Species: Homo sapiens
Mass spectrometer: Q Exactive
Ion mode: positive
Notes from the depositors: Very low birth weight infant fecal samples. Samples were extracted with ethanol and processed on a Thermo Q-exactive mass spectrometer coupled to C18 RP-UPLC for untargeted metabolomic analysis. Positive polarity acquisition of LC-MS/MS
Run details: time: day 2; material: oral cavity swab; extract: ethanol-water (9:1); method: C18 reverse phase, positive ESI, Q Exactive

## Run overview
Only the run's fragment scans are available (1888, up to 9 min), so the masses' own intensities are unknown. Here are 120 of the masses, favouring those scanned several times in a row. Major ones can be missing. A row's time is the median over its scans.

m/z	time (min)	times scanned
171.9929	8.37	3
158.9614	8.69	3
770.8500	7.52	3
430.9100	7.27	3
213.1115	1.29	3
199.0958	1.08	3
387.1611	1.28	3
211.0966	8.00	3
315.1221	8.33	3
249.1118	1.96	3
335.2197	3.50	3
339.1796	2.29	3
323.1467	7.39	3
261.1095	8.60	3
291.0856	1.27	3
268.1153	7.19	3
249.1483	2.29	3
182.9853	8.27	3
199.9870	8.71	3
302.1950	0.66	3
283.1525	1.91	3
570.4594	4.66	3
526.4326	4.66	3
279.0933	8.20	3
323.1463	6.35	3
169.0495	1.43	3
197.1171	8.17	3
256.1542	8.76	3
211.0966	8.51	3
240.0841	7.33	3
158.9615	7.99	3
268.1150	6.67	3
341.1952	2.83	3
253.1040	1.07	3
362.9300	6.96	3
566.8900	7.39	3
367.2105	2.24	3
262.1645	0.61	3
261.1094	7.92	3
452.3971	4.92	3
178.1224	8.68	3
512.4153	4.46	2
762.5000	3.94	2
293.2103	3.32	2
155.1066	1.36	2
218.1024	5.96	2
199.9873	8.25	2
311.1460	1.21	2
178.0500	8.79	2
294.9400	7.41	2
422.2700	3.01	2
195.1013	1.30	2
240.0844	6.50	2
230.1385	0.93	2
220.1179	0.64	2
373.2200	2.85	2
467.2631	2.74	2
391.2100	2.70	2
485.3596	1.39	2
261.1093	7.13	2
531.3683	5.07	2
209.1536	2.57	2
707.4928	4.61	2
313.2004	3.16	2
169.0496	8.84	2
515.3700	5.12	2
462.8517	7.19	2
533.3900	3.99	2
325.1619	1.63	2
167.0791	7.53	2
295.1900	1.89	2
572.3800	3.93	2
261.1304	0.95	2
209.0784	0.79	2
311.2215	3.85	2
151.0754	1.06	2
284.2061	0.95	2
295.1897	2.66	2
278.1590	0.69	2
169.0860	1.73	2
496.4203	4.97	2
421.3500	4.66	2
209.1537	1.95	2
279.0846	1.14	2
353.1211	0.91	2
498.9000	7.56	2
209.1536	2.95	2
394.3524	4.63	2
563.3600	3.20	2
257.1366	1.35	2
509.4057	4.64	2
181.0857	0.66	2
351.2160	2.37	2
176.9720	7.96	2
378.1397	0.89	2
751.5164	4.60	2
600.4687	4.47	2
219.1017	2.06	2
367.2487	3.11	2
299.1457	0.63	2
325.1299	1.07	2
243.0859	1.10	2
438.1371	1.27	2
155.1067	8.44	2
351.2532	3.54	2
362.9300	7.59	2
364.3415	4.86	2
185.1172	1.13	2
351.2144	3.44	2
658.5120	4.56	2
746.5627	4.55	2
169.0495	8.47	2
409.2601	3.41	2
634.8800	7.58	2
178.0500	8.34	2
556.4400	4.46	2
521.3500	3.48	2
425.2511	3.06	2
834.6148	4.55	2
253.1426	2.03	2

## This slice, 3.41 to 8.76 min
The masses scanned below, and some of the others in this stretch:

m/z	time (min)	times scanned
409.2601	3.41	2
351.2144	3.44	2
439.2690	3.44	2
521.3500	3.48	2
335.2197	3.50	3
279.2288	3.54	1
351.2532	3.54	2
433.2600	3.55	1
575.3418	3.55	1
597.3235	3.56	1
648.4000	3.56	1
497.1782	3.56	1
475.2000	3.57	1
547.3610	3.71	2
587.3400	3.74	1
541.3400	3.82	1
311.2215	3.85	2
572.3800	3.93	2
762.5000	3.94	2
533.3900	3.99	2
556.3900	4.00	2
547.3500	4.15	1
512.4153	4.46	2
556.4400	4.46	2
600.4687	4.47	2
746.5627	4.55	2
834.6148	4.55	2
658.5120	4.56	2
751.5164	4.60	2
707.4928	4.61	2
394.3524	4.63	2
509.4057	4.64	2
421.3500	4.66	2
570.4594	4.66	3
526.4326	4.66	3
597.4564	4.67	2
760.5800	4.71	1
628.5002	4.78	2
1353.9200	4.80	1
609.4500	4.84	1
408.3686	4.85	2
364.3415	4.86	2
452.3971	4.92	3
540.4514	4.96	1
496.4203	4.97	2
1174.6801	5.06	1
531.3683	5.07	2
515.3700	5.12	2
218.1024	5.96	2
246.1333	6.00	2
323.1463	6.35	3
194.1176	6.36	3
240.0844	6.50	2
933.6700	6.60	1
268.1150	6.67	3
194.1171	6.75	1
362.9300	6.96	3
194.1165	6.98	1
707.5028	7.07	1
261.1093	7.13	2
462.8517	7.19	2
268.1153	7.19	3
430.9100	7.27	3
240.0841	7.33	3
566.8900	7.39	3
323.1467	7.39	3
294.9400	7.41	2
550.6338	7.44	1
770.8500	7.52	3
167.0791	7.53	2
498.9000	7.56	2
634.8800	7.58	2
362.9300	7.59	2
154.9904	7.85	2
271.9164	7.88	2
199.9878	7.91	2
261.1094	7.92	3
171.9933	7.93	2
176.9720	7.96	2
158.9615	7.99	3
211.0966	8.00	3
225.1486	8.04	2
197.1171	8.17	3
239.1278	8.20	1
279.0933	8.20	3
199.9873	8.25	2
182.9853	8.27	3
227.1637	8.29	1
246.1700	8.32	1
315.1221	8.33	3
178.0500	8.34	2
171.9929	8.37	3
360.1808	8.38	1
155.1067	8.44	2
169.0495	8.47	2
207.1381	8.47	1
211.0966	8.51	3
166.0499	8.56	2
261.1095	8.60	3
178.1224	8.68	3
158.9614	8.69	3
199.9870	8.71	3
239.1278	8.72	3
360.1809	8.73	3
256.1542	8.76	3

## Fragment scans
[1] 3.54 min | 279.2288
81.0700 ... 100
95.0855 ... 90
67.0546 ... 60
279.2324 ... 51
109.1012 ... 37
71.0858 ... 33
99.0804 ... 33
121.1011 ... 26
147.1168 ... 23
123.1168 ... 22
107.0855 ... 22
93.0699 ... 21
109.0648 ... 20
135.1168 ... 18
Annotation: Fragments with one fitting formula: 71.0858 C5H11+, 67.0546 C5H7+. Formula candidates: C13H31N2O4+, score 0.38. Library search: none.

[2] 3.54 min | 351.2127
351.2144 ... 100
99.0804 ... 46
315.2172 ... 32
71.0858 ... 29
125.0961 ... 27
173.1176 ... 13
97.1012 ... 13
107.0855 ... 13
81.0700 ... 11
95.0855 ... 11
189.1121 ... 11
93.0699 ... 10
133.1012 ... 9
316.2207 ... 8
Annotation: Likely formula C18H32O5 ([M+Na]+, ion C18H32NaO5+). A better scan would help confirm this. (p = 0.75).
Peak assignments: m/z 71.0858 C5H11+; m/z 81.0700 C6H9+; m/z 93.0699 C7H9+; m/z 95.0855 C7H11+; m/z 97.1012 C7H13+; m/z 99.0804 C6H11O+; m/z 107.0855 C8H11+; m/z 173.1176 C9H17O3+; m/z 189.1121 C9H17O4+; m/z 315.2172 C17H31O5+ loss of CHNa; m/z 351.2144 C18H32NaO5+ (precursor)

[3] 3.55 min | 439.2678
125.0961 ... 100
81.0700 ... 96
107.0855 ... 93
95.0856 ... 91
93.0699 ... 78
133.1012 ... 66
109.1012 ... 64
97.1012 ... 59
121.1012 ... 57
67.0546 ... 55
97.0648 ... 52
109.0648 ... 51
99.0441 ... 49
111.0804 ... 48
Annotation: Best ion formula, uncertain: C24H39O7+. Another ion of the same compound would help confirm this. (p = 0.87).
Peak assignments: m/z 67.0546 C5H7+; m/z 81.0700 C6H9+; m/z 93.0699 C7H9+; m/z 95.0856 C7H11+; m/z 97.0648 C6H9O+; m/z 97.1012 C7H13+; m/z 99.0441 C5H7O2+; m/z 107.0855 C8H11+; m/z 109.0648 C7H9O+; m/z 109.1012 C8H13+; m/z 111.0804 C7H11O+

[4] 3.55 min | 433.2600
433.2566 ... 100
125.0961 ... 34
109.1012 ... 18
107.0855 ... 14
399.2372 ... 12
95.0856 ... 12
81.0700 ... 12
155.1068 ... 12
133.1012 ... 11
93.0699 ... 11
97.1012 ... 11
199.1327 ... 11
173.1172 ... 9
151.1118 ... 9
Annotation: Fragments with one fitting formula: 109.1012 C8H13+, 107.0855 C8H11+, 97.1012 C7H13+, 95.0856 C7H11+, 93.0699 C7H9+, 81.0700 C6H9+. Formula candidates: C25H37O6+, score 0.18. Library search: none.

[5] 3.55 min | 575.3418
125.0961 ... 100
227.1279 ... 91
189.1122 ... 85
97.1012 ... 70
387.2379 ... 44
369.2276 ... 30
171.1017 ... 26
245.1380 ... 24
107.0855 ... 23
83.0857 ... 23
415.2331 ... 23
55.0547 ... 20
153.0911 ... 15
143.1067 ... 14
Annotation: Best ion formula, uncertain: C29H51O11+.
Peak assignments: m/z 55.0547 C4H7+; m/z 83.0857 C6H11+; m/z 97.1012 C7H13+; m/z 107.0855 C8H11+; m/z 143.1067 C8H15O2+; m/z 153.0911 C9H13O2+; m/z 171.1017 C9H15O3+; m/z 189.1122 C9H17O4+; m/z 227.1279 C12H19O4+; m/z 245.1380 C12H21O5+; m/z 369.2276 C20H33O6+; m/z 387.2379 C20H35O7+; m/z 415.2331 C21H35O8+

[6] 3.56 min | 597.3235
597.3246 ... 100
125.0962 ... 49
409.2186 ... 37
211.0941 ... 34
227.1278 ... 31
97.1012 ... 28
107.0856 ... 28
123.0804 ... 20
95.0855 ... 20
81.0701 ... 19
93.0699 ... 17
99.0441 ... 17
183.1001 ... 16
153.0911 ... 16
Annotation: Best ion formula, uncertain: C29H50NaO11+.
Peak assignments: m/z 81.0701 C6H9+; m/z 93.0699 C7H9+; m/z 95.0855 C7H11+; m/z 97.1012 C7H13+; m/z 99.0441 C5H7O2+; m/z 107.0856 C8H11+; m/z 153.0911 C9H13O2+; m/z 183.1001 C8H16NaO3+; m/z 211.0941 C9H16NaO4+; m/z 227.1278 C12H19O4+; m/z 409.2186 C20H34NaO7+; m/z 597.3246 C29H50NaO11+ (precursor)

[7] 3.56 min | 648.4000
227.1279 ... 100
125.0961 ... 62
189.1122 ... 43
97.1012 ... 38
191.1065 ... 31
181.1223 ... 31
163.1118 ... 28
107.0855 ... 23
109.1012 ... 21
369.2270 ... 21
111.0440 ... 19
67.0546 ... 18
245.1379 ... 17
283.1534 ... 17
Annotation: Likely formula C32H54O12 ([M+NH4]+, ion C32H58NO12+). (p = 0.90).
Peak assignments: m/z 67.0546 C5H7+; m/z 97.1012 C7H13+; m/z 107.0855 C8H11+; m/z 109.1012 C8H13+; m/z 111.0440 C6H7O2+; m/z 163.1118 C11H15O+; m/z 181.1223 C11H17O2+; m/z 189.1122 C9H17O4+; m/z 191.1065 C12H15O2+; m/z 227.1279 C12H19O4+; m/z 245.1379 C12H21O5+; m/z 283.1534 C15H23O5+; m/z 369.2270 C20H33O6+

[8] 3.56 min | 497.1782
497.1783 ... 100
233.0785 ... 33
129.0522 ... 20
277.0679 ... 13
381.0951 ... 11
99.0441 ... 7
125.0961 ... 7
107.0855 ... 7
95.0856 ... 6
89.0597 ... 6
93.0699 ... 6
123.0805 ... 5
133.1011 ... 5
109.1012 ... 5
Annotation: Likely formula C25H30O9 ([M+Na]+, ion C25H30NaO9+). A better scan would help confirm this. (p = 0.83).
Peak assignments: m/z 89.0597 C4H9O2+; m/z 93.0699 C7H9+; m/z 95.0856 C7H11+; m/z 99.0441 C5H7O2+; m/z 107.0855 C8H11+; m/z 109.1012 C8H13+; m/z 129.0522 C4H10NaO3+; m/z 233.0785 C11H14NaO4+; m/z 277.0679 C12H14NaO6+; m/z 381.0951 C19H18NaO7+; m/z 497.1783 C25H30NaO9+ (precursor)

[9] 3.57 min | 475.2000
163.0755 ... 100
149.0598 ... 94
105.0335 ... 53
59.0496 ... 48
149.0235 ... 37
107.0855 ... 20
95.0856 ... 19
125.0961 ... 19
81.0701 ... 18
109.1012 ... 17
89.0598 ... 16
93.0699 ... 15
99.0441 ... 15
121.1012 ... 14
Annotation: Elutes with scan 8, and together they fit one molecule, C25H30O9, as [M+Na]+ there and [M+H]+ here. [M+H]+ of C25H30O9; a weak lead is O=C(OCCOCCOCCOCCOCCOC(=O)c1ccccc1)C(=O)c1ccccc1 or something close to it. (p = 0.50).
Peak assignments: m/z 59.0496 C3H7O+; m/z 81.0701 C6H9+; m/z 89.0598 C4H9O2+; m/z 93.0699 C7H9+; m/z 95.0856 C7H11+; m/z 99.0441 C5H7O2+; m/z 105.0335 C7H5O+; m/z 107.0855 C8H11+; m/z 109.1012 C8H13+; m/z 149.0235 C8H5O3+; m/z 149.0598 C9H9O2+; m/z 163.0755 C10H11O2+
Candidates for C25H30O9 [M+H]+, with the chance of each: 0.16 O=C(OCCOCCOCCOCCOCCOC(=O)c1ccccc1)C(=O)c1ccccc1; 0.84 something else

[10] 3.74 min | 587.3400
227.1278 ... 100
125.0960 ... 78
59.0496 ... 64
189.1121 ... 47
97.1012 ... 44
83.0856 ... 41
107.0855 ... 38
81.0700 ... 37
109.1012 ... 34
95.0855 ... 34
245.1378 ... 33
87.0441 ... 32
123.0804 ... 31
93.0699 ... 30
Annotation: Best ion formula, uncertain: C30H51O11+. Another ion of the same compound would help confirm this. (p = 0.80).
Peak assignments: m/z 59.0496 C3H7O+; m/z 81.0700 C6H9+; m/z 83.0856 C6H11+; m/z 87.0441 C4H7O2+; m/z 93.0699 C7H9+; m/z 95.0855 C7H11+; m/z 97.1012 C7H13+; m/z 107.0855 C8H11+; m/z 109.1012 C8H13+; m/z 189.1121 C9H17O4+; m/z 227.1278 C12H19O4+; m/z 245.1378 C12H21O5+

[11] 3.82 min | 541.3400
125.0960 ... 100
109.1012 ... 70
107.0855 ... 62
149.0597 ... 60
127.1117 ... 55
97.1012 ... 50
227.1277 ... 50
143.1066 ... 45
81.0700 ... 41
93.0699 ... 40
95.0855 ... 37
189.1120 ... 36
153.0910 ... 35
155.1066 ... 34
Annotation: Fragments with one fitting formula: 109.1012 C8H13+, 107.0855 C8H11+, 97.1012 C7H13+, 95.0855 C7H11+, 93.0699 C7H9+, 81.0700 C6H9+. Formula candidates: C29H49O9+, score 0.13. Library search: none.

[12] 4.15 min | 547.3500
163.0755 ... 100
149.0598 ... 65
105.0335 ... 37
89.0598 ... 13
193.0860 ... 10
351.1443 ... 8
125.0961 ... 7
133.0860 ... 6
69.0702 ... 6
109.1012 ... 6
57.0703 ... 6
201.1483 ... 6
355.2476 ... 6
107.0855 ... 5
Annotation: Fragments with one fitting formula: 109.1012 C8H13+, 107.0855 C8H11+, 89.0598 C4H9O2+, 69.0702 C5H9+, 57.0703 C4H9+. Formula candidates: C27H52N2O7P+, score 0.10; C28H51O10+, score 0.08. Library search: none.

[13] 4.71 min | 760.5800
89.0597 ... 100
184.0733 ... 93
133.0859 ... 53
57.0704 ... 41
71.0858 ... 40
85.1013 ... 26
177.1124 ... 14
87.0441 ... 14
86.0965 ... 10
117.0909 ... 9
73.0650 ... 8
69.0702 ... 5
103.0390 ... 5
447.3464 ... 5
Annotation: phosphatidylcholine; PC 34:1; C42H82NO8P; [M+H]+.
Peak assignments: m/z 57.0704 C4H9+; m/z 69.0702 C5H9+; m/z 71.0858 C5H11+; m/z 73.0650 C4H9O+; m/z 85.1013 C6H13+; m/z 86.0965 C5H12N+; m/z 87.0441 C4H7O2+; m/z 103.0390 C4H7O3+; m/z 117.0909 C6H13O2+; m/z 184.0733 C5H15NO4P+

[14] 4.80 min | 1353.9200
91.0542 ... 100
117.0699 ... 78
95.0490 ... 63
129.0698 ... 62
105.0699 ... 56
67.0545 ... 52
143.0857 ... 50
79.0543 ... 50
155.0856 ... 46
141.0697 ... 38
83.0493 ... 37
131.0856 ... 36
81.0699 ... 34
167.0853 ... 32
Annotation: Fragments with one fitting formula: 155.0856 C12H11+, 143.0857 C11H11+, 141.0697 C11H9+, 131.0856 C10H11+, 129.0698 C10H9+, 117.0699 C9H9+, 105.0699 C8H9+, 91.0542 C7H7+, 81.0699 C6H9+, 79.0543 C6H7+, 67.0545 C5H7+. Often a marker: 91.0542 (benzyl or tropylium); isomers are possible. Formula: undetermined. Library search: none.

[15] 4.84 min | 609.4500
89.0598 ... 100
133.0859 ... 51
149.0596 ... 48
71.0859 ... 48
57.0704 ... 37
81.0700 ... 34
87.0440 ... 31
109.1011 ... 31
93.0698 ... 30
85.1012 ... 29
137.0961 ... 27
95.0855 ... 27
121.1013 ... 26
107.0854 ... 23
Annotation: Fragments with one fitting formula: 109.1011 C8H13+, 107.0854 C8H11+, 95.0855 C7H11+, 93.0698 C7H9+, 89.0598 C4H9O2+, 87.0440 C4H7O2+, 85.1012 C6H13+, 81.0700 C6H9+, 71.0859 C5H11+, 57.0704 C4H9+. Often a marker: 89.0598 (polyethylene glycol unit); isomers are possible. Formula: undetermined. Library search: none.

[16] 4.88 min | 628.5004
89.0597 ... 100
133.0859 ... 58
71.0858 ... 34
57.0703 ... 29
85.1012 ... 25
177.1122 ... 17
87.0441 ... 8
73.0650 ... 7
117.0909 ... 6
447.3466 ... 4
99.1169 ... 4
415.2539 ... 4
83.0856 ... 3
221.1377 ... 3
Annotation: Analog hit: Polidocanol | CCCCCCCCCCCCOCCOCCOCCOCCOCCOCCOCCOCCOCCO | [M+NH4]+ | delta +28.0313 | +C2H4. Ion C32H70NO10+, neutral C32H66O10. Suggests C2H4 more (chain two carbons longer, or two methyls). Treat the relationship as a lead only.
Peak assignments: m/z 57.0703 C4H9+; m/z 71.0858 C5H11+; m/z 73.0650 C4H9O+; m/z 83.0856 C6H11+; m/z 85.1012 C6H13+; m/z 87.0441 C4H7O2+; m/z 89.0597 C4H9O2+; m/z 99.1169 C7H15+; m/z 117.0909 C6H13O2+; m/z 177.1122 C8H17O4+; m/z 221.1377 C10H21O5+; m/z 415.2539 C18H39O10+

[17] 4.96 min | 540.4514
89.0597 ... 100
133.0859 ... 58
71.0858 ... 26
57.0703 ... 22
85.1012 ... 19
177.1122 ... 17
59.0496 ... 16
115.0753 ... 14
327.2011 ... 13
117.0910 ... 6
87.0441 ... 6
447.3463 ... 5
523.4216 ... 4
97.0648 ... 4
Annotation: Likely formula C28H58O8 ([M+NH4]+, ion C28H62NO8+). (p = 0.97). Class: Organooxygen compounds.
Peak assignments: m/z 57.0703 C4H9+; m/z 59.0496 C3H7O+; m/z 71.0858 C5H11+; m/z 85.1012 C6H13+; m/z 87.0441 C4H7O2+; m/z 97.0648 C6H9O+; m/z 115.0753 C6H11O2+; m/z 117.0910 C6H13O2+; m/z 327.2011 C14H31O8+; m/z 523.4216 C28H59O8+ loss of NH3
Candidates for C28H58O8 [M+NH4]+, with the chance of each: 0.48 CCCCCCCCCCCCCCOCCOCCOCCOCCOCCOCCOCCO; 0.52 something else

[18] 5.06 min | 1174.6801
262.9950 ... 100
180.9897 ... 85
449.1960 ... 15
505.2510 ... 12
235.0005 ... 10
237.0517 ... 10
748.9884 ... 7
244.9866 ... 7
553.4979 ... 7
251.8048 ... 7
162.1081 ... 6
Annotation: Likely formula C28H51O10P ([2M+NH4]+, ion C56H106NO20P2+). Another ion of the same compound would help confirm this. (p = 0.72).
Peak assignments: m/z 180.9897 C4H6O6P+; m/z 235.0005 C7H8O7P+; m/z 237.0517 C8H14O6P+; m/z 262.9950 C8H8O8P+

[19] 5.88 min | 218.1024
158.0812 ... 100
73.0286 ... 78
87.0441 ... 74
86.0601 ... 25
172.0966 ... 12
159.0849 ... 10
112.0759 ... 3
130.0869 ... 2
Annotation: Likely formula C9H15NO5 ([M+H]+, ion C9H16NO5+). (p = 0.80).
Peak assignments: m/z 73.0286 C3H5O2+; m/z 86.0601 C4H8NO+; m/z 87.0441 C4H7O2+; m/z 158.0812 C7H12NO3+ loss of C2H4O2; m/z 172.0966 C8H14NO3+ loss of CH2O2
Candidates for C9H15NO5 [M+H]+, with the chance of each: 0.11 2-[2-acetyloxyethyl(formyl)amino]ethyl acetate, CC(=O)OCCN(C=O)CCOC(C)=O; 0.89 something else

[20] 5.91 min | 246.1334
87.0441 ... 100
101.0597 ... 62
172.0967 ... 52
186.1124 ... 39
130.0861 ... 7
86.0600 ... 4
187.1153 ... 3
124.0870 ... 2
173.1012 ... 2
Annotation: Likely formula C11H19NO5 ([M+H]+, ion C11H20NO5+). (p = 0.91). Class: Carboxylic acids and derivatives.
Peak assignments: m/z 87.0441 C4H7O2+; m/z 101.0597 C5H9O2+; m/z 130.0861 C6H12NO2+; m/z 172.0967 C8H14NO3+ loss of C3H6O2; m/z 186.1124 C9H16NO3+ loss of C2H4O2
Candidates for C11H19NO5 [M+H]+, with the chance of each: 0.14 CCC(=O)OCCN(CCOC(C)=O)C(C)=O (in silico); 0.05 CCC(=O)N(CCOC(C)=O)CCOC(C)=O (in silico); 0.81 something else

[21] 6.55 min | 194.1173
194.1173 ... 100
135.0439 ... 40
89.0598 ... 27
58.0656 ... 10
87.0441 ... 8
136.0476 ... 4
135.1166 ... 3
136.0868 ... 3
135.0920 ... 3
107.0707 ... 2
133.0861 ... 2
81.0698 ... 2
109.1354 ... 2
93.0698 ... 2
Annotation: The ion is C11H16NO2+. (p = 1.00).
Peak assignments: m/z 58.0656 C3H8N+; m/z 81.0698 C6H9+; m/z 87.0441 C4H7O2+; m/z 93.0698 C7H9+; m/z 135.0439 C8H7O2+ loss of C3H9N; m/z 135.1166 C10H15+ loss of CHNO2; m/z 194.1173 C11H16NO2+ (precursor)
Candidates for C11H16NO2 [M]+, with the chance of each: 0.15 (4-carboxyphenyl)methyl-trimethylazanium, C[N+](C)(C)Cc1ccc(C(=O)O)cc1; 0.85 something else

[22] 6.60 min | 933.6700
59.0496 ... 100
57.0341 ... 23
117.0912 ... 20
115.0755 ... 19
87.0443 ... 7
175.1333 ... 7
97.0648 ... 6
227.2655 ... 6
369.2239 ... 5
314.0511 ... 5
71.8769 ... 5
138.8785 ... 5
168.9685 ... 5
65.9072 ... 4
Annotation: Fragments with one fitting formula: 117.0912 C6H13O2+, 87.0443 C4H7O2+, 59.0496 C3H7O+, 57.0341 C3H5O+. Formula: undetermined. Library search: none.

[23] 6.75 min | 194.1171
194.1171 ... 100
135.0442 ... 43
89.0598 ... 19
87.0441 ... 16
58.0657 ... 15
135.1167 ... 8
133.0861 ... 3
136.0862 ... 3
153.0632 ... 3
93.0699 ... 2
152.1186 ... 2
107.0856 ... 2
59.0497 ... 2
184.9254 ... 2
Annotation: The ion is C11H16NO2+. (p = 1.00).
Peak assignments: m/z 58.0657 C3H8N+; m/z 59.0497 C3H7O+; m/z 87.0441 C4H7O2+; m/z 93.0699 C7H9+; m/z 107.0856 C8H11+ loss of C3H5NO2; m/z 135.0442 C8H7O2+ loss of C3H9N; m/z 135.1167 C10H15+ loss of CHNO2; m/z 194.1171 C11H16NO2+ (precursor)
Candidates for C11H16NO2 [M]+, with the chance of each: 0.15 (4-carboxyphenyl)methyl-trimethylazanium, C[N+](C)(C)Cc1ccc(C(=O)O)cc1; 0.85 something else

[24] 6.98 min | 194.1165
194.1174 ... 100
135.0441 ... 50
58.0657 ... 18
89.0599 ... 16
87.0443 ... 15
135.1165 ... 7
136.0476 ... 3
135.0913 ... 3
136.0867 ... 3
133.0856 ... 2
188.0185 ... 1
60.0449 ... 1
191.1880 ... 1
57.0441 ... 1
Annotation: The ion is C11H16NO2+. (p = 1.00).
Peak assignments: m/z 58.0657 C3H8N+; m/z 87.0443 C4H7O2+; m/z 135.0441 C8H7O2+ loss of C3H9N; m/z 135.1165 C10H15+ loss of CHNO2; m/z 194.1174 C11H16NO2+ (precursor)
Candidates for C11H16NO2 [M]+, with the chance of each: 0.15 (4-carboxyphenyl)methyl-trimethylazanium, C[N+](C)(C)Cc1ccc(C(=O)O)cc1; 0.85 something else

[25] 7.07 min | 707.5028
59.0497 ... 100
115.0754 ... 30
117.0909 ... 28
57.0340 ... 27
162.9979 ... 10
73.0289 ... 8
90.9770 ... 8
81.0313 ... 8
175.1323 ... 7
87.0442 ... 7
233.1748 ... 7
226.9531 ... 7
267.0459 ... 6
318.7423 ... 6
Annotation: Fragments with one fitting formula: 87.0442 C4H7O2+, 73.0289 C3H5O2+, 59.0497 C3H7O+, 57.0340 C3H5O+. Formula: undetermined. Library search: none.

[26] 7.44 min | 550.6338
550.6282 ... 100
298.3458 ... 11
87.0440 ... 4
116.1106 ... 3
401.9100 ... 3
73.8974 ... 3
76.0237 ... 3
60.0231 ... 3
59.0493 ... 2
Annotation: Fragments with one fitting formula: 87.0440 C4H7O2+, 59.0493 C3H7O+. Formula: undetermined. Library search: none.

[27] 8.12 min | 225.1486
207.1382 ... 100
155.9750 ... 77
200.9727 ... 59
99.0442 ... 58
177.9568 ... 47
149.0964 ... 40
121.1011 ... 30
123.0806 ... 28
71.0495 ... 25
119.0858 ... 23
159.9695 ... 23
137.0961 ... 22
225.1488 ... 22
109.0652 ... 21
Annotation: Likely formula C13H20O3 ([M+H]+, ion C13H21O3+). (p = 0.90).
Peak assignments: m/z 71.0495 C4H7O+; m/z 99.0442 C5H7O2+; m/z 109.0652 C7H9O+; m/z 119.0858 C9H11+; m/z 137.0961 C9H13O+ loss of C4H8O2; m/z 207.1382 C13H19O2+ loss of H2O; m/z 225.1488 C13H21O3+ (precursor)

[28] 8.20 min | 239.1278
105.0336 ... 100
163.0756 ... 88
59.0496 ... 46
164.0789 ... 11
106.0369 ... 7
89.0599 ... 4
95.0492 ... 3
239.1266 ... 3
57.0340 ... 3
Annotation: Likely formula C13H18O4 ([M+H]+, ion C13H19O4+). (p = 0.98).
Peak assignments: m/z 59.0496 C3H7O+; m/z 89.0599 C4H9O2+; m/z 105.0336 C7H5O+; m/z 163.0756 C10H11O2+ loss of C3H8O2; m/z 239.1266 C13H19O4+ (precursor)
Candidates for C13H18O4 [M+H]+, with the chance of each: 0.14 2-[2-(2-methoxyethoxy)ethoxy]-1-phenylethanone, COCCOCCOCC(=O)c1ccccc1; 0.09 1-(2-hydroxypropoxy)propan-2-yl benzoate, CC(O)COCC(C)OC(=O)c1ccccc1; 0.77 something else

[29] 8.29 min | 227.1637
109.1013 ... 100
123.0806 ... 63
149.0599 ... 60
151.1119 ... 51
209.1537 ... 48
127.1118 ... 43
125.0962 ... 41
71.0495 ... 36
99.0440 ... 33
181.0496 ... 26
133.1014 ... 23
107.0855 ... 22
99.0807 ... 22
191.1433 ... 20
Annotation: Likely formula C13H22O3 ([M+H]+, ion C13H23O3+). (p = 0.98).
Peak assignments: m/z 71.0495 C4H7O+; m/z 99.0440 C5H7O2+; m/z 99.0807 C6H11O+; m/z 107.0855 C8H11+; m/z 109.1013 C8H13+; m/z 127.1118 C8H15O+; m/z 151.1119 C10H15O+ loss of C3H8O2; m/z 191.1433 C13H19O+ loss of 2 H2O; m/z 209.1537 C13H21O2+ loss of H2O

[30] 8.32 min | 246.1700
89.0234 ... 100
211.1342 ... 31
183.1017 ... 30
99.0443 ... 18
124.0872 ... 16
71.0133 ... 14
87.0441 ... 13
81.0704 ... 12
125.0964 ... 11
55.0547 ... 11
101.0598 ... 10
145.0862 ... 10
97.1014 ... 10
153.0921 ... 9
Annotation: Likely formula C12H20O4 ([M+NH4]+, ion C12H24NO4+). (p = 0.95).
Peak assignments: m/z 55.0547 C4H7+; m/z 71.0133 C3H3O2+; m/z 81.0704 C6H9+; m/z 87.0441 C4H7O2+; m/z 89.0234 C3H5O3+; m/z 97.1014 C7H13+; m/z 99.0443 C5H7O2+; m/z 101.0598 C5H9O2+; m/z 145.0862 C7H13O3+; m/z 183.1017 C10H15O3+; m/z 211.1342 C12H19O3+ loss of H2O + NH3

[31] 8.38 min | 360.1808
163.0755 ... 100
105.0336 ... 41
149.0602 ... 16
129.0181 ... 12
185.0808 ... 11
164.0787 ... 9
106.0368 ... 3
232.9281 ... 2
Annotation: Likely formula C20H22O5 ([M+NH4]+, ion C20H26NO5+). (p = 0.95). Class: Benzene and substituted derivatives.
Peak assignments: m/z 105.0336 C7H5O+; m/z 129.0181 C5H5O4+; m/z 149.0602 C9H9O2+; m/z 163.0755 C10H11O2+; m/z 185.0808 C9H13O4+

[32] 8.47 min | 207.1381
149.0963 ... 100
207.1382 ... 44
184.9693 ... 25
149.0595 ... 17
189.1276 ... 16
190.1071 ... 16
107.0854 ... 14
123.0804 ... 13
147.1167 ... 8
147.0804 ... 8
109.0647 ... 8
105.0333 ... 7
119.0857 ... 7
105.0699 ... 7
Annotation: The ion is C13H19O2+. (p = 1.00).
Peak assignments: m/z 105.0333 C7H5O+; m/z 105.0699 C8H9+; m/z 107.0854 C8H11+; m/z 109.0647 C7H9O+ loss of C6H10O; m/z 119.0857 C9H11+ loss of C4H8O2; m/z 147.0804 C10H11O+ loss of C3H8O; m/z 147.1167 C11H15+ loss of C2H4O2; m/z 149.0595 C9H9O2+ loss of C4H10; m/z 189.1276 C13H17O+ loss of H2O; m/z 207.1382 C13H19O2+ (precursor)

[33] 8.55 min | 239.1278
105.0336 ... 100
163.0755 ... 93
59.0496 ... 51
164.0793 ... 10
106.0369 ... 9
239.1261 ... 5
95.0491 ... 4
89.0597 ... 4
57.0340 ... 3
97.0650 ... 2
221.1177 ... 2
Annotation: Likely formula C13H18O4 ([M+H]+, ion C13H19O4+). (p = 0.98).
Peak assignments: m/z 59.0496 C3H7O+; m/z 95.0491 C6H7O+; m/z 105.0336 C7H5O+; m/z 163.0755 C10H11O2+ loss of C3H8O2; m/z 239.1261 C13H19O4+ (precursor)
Candidates for C13H18O4 [M+H]+, with the chance of each: 0.14 2-[2-(2-methoxyethoxy)ethoxy]-1-phenylethanone, COCCOCCOCC(=O)c1ccccc1; 0.09 1-(2-hydroxypropoxy)propan-2-yl benzoate, CC(O)COCC(C)OC(=O)c1ccccc1; 0.77 something else

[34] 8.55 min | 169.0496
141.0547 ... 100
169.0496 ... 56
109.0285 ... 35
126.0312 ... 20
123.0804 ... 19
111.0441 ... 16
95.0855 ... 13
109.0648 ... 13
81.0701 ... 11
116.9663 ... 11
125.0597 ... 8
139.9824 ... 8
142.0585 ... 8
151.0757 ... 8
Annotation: Likely formula C8H8O4 ([M+H]+, ion C8H9O4+). (p = 0.79).
Peak assignments: m/z 81.0701 C6H9+ loss of C2O4; m/z 109.0285 C6H5O2+ loss of C2H4O2; m/z 111.0441 C6H7O2+ loss of C2H2O2; m/z 125.0597 C7H9O2+ loss of CO2; m/z 126.0312 C6H6O3+•; m/z 141.0547 C7H9O3+ loss of CO; m/z 169.0496 C8H9O4+ (precursor)

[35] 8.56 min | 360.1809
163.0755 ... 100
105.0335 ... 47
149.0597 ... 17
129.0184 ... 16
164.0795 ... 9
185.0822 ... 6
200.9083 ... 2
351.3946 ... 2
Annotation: Likely formula C20H22O5 ([M+NH4]+, ion C20H26NO5+). (p = 0.95). Class: Benzene and substituted derivatives.
Peak assignments: m/z 105.0335 C7H5O+; m/z 129.0184 C5H5O4+; m/z 149.0597 C9H9O2+; m/z 163.0755 C10H11O2+

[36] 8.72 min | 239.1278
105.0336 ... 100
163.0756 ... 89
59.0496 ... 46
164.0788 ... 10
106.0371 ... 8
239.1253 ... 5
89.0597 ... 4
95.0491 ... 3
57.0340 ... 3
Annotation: Likely formula C13H18O4 ([M+H]+, ion C13H19O4+). (p = 0.98).
Peak assignments: m/z 59.0496 C3H7O+; m/z 89.0597 C4H9O2+; m/z 105.0336 C7H5O+; m/z 163.0756 C10H11O2+ loss of C3H8O2; m/z 239.1253 C13H19O4+ (precursor)
Candidates for C13H18O4 [M+H]+, with the chance of each: 0.14 2-[2-(2-methoxyethoxy)ethoxy]-1-phenylethanone, COCCOCCOCC(=O)c1ccccc1; 0.09 1-(2-hydroxypropoxy)propan-2-yl benzoate, CC(O)COCC(C)OC(=O)c1ccccc1; 0.77 something else

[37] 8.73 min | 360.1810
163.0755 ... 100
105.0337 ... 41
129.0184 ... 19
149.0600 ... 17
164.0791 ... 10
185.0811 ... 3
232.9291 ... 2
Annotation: Likely formula C20H22O5 ([M+NH4]+, ion C20H26NO5+). (p = 0.95). Class: Benzene and substituted derivatives.
Peak assignments: m/z 105.0337 C7H5O+; m/z 129.0184 C5H5O4+; m/z 149.0600 C9H9O2+; m/z 163.0755 C10H11O2+

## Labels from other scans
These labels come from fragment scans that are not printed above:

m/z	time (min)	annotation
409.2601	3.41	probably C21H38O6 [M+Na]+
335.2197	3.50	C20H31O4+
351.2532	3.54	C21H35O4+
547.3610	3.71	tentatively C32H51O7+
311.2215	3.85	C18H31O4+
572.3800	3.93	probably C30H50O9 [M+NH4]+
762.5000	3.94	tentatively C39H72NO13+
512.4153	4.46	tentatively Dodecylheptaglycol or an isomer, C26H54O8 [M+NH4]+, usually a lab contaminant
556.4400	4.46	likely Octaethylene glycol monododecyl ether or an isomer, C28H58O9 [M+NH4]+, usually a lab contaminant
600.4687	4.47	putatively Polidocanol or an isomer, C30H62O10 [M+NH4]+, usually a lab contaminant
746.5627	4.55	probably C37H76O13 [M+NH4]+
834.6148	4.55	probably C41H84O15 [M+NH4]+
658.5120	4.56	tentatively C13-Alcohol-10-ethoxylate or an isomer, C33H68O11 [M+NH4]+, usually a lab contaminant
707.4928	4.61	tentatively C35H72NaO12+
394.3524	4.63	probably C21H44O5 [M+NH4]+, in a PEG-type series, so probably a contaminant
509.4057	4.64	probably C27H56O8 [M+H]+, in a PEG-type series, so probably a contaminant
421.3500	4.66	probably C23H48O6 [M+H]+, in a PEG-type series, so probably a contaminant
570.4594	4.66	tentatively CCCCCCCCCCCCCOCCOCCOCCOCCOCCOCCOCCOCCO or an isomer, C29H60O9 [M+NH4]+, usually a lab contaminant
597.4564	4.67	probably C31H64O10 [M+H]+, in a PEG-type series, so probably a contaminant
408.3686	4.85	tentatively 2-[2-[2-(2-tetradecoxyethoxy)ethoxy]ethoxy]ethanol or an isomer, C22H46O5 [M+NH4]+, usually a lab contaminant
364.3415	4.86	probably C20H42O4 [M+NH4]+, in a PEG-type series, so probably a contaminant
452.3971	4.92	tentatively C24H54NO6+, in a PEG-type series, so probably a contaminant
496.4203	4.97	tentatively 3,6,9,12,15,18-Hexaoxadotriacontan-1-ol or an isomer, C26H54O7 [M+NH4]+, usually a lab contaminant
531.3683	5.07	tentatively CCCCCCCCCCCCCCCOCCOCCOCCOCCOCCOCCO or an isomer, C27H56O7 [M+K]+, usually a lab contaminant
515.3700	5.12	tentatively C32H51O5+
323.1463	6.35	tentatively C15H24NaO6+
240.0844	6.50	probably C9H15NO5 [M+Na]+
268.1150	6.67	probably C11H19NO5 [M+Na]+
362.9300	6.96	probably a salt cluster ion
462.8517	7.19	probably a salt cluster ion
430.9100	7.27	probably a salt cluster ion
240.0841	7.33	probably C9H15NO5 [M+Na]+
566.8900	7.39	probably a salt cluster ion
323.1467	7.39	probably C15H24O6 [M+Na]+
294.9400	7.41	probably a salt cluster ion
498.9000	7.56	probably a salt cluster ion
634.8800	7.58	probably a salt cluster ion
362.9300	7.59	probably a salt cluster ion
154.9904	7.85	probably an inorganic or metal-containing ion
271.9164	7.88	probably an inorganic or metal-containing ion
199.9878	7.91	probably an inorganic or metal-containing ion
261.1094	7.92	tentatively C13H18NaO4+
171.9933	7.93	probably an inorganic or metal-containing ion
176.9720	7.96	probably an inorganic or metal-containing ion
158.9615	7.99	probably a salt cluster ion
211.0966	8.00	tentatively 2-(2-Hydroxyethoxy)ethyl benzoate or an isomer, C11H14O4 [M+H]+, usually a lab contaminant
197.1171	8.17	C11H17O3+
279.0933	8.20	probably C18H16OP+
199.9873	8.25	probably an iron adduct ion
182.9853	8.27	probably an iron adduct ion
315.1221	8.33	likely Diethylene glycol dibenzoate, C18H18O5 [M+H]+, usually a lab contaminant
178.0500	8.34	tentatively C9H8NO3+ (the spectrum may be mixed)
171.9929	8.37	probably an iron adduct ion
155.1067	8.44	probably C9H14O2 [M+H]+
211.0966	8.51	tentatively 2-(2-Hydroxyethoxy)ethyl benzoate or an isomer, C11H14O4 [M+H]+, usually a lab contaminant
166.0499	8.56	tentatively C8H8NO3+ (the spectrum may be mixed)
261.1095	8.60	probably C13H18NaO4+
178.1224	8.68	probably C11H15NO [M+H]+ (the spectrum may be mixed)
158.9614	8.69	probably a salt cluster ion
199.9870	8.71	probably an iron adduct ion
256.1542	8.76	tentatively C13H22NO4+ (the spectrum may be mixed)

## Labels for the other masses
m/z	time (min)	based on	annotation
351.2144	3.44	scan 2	probably C18H32O5 [M+Na]+
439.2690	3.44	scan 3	tentatively C24H39O7+
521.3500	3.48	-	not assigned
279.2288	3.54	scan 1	not assigned
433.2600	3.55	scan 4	not assigned
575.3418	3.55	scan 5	tentatively C29H51O11+
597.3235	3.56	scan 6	tentatively C29H50NaO11+
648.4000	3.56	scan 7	probably C32H54O12 [M+NH4]+
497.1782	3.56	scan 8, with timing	probably [M+Na]+ of the molecule that gives 475.2000 (C25H30O9), usually a lab contaminant
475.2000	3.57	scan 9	tentatively O=C(OCCOCCOCCOCCOCCOC(=O)c1ccccc1)C(=O)c1ccccc1 or an isomer, C25H30O9 [M+H]+, usually a lab contaminant
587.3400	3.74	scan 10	tentatively C30H51O11+
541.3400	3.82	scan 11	not assigned
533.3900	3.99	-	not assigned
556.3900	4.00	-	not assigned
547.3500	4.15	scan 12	not assigned
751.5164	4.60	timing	probably [M+Na]+ of the molecule that gives 746.5627 (C37H76O13)
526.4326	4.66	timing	probably [M+NH4]+ of the molecule that gives 509.4057 (C27H56O8), in a PEG-type series, so probably a contaminant
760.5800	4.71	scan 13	PC 34:1, C42H82NO8P [M+H]+, though it lies in a PEG-type series
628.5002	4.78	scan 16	probably C32H66O10 [M+NH4]+, in a PEG-type series, so probably a contaminant
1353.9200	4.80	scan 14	not assigned
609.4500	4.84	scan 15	not assigned
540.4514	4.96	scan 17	probably C28H58O8 [M+NH4]+, in a PEG-type series, so probably a contaminant
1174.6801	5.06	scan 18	probably C28H51O10P [2M+NH4]+
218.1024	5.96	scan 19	probably C9H15NO5 [M+H]+
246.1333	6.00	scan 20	probably C11H19NO5 [M+H]+
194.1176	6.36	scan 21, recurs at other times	C11H16NO2+ (perhaps background, or a peak's tail)
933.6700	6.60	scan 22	not assigned
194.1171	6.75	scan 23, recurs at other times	C11H16NO2+ (perhaps background, or a peak's tail)
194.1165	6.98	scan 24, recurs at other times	C11H16NO2+ (perhaps background, or a peak's tail)
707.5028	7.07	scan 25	not assigned
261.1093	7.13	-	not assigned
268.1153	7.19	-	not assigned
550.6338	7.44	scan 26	not assigned
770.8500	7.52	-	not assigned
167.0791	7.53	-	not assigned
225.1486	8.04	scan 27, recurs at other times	probably C13H20O3 [M+H]+ (perhaps background, or a peak's tail)
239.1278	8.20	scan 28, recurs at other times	probably C13H18O4 [M+H]+ (perhaps background, or a peak's tail)
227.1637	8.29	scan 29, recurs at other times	probably C13H22O3 [M+H]+ (perhaps background, or a peak's tail)
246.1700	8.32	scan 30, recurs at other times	probably C12H20O4 [M+NH4]+ (perhaps background, or a peak's tail)
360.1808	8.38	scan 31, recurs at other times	probably C20H22O5 [M+NH4]+ (perhaps background, or a peak's tail)
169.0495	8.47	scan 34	probably C8H8O4 [M+H]+
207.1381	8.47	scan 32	C13H19O2+
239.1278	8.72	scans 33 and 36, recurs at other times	probably C13H18O4 [M+H]+ (perhaps background, or a peak's tail)
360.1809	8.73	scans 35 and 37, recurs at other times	probably C20H22O5 [M+NH4]+ (perhaps background, or a peak's tail)

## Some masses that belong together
- At 3.57 min, 2 masses probably come from one molecule, tentatively O=C(OCCOCCOCCOCCOCCOC(=O)c1ccccc1)C(=O)c1ccccc1 or an isomer (C25H30O9), usually a lab contaminant: 475.2000 [M+H]+ and 497.1782 [M+Na]+.
- At 4.55 min, 2 masses probably come from one molecule, C37H76O13: 746.5627 [M+NH4]+ and 751.5164 [M+Na]+.
- At 4.64 min, 2 masses probably come from one molecule, C27H56O8, in a PEG-type series, so probably a contaminant: 509.4057 [M+H]+ and 526.4326 [M+NH4]+.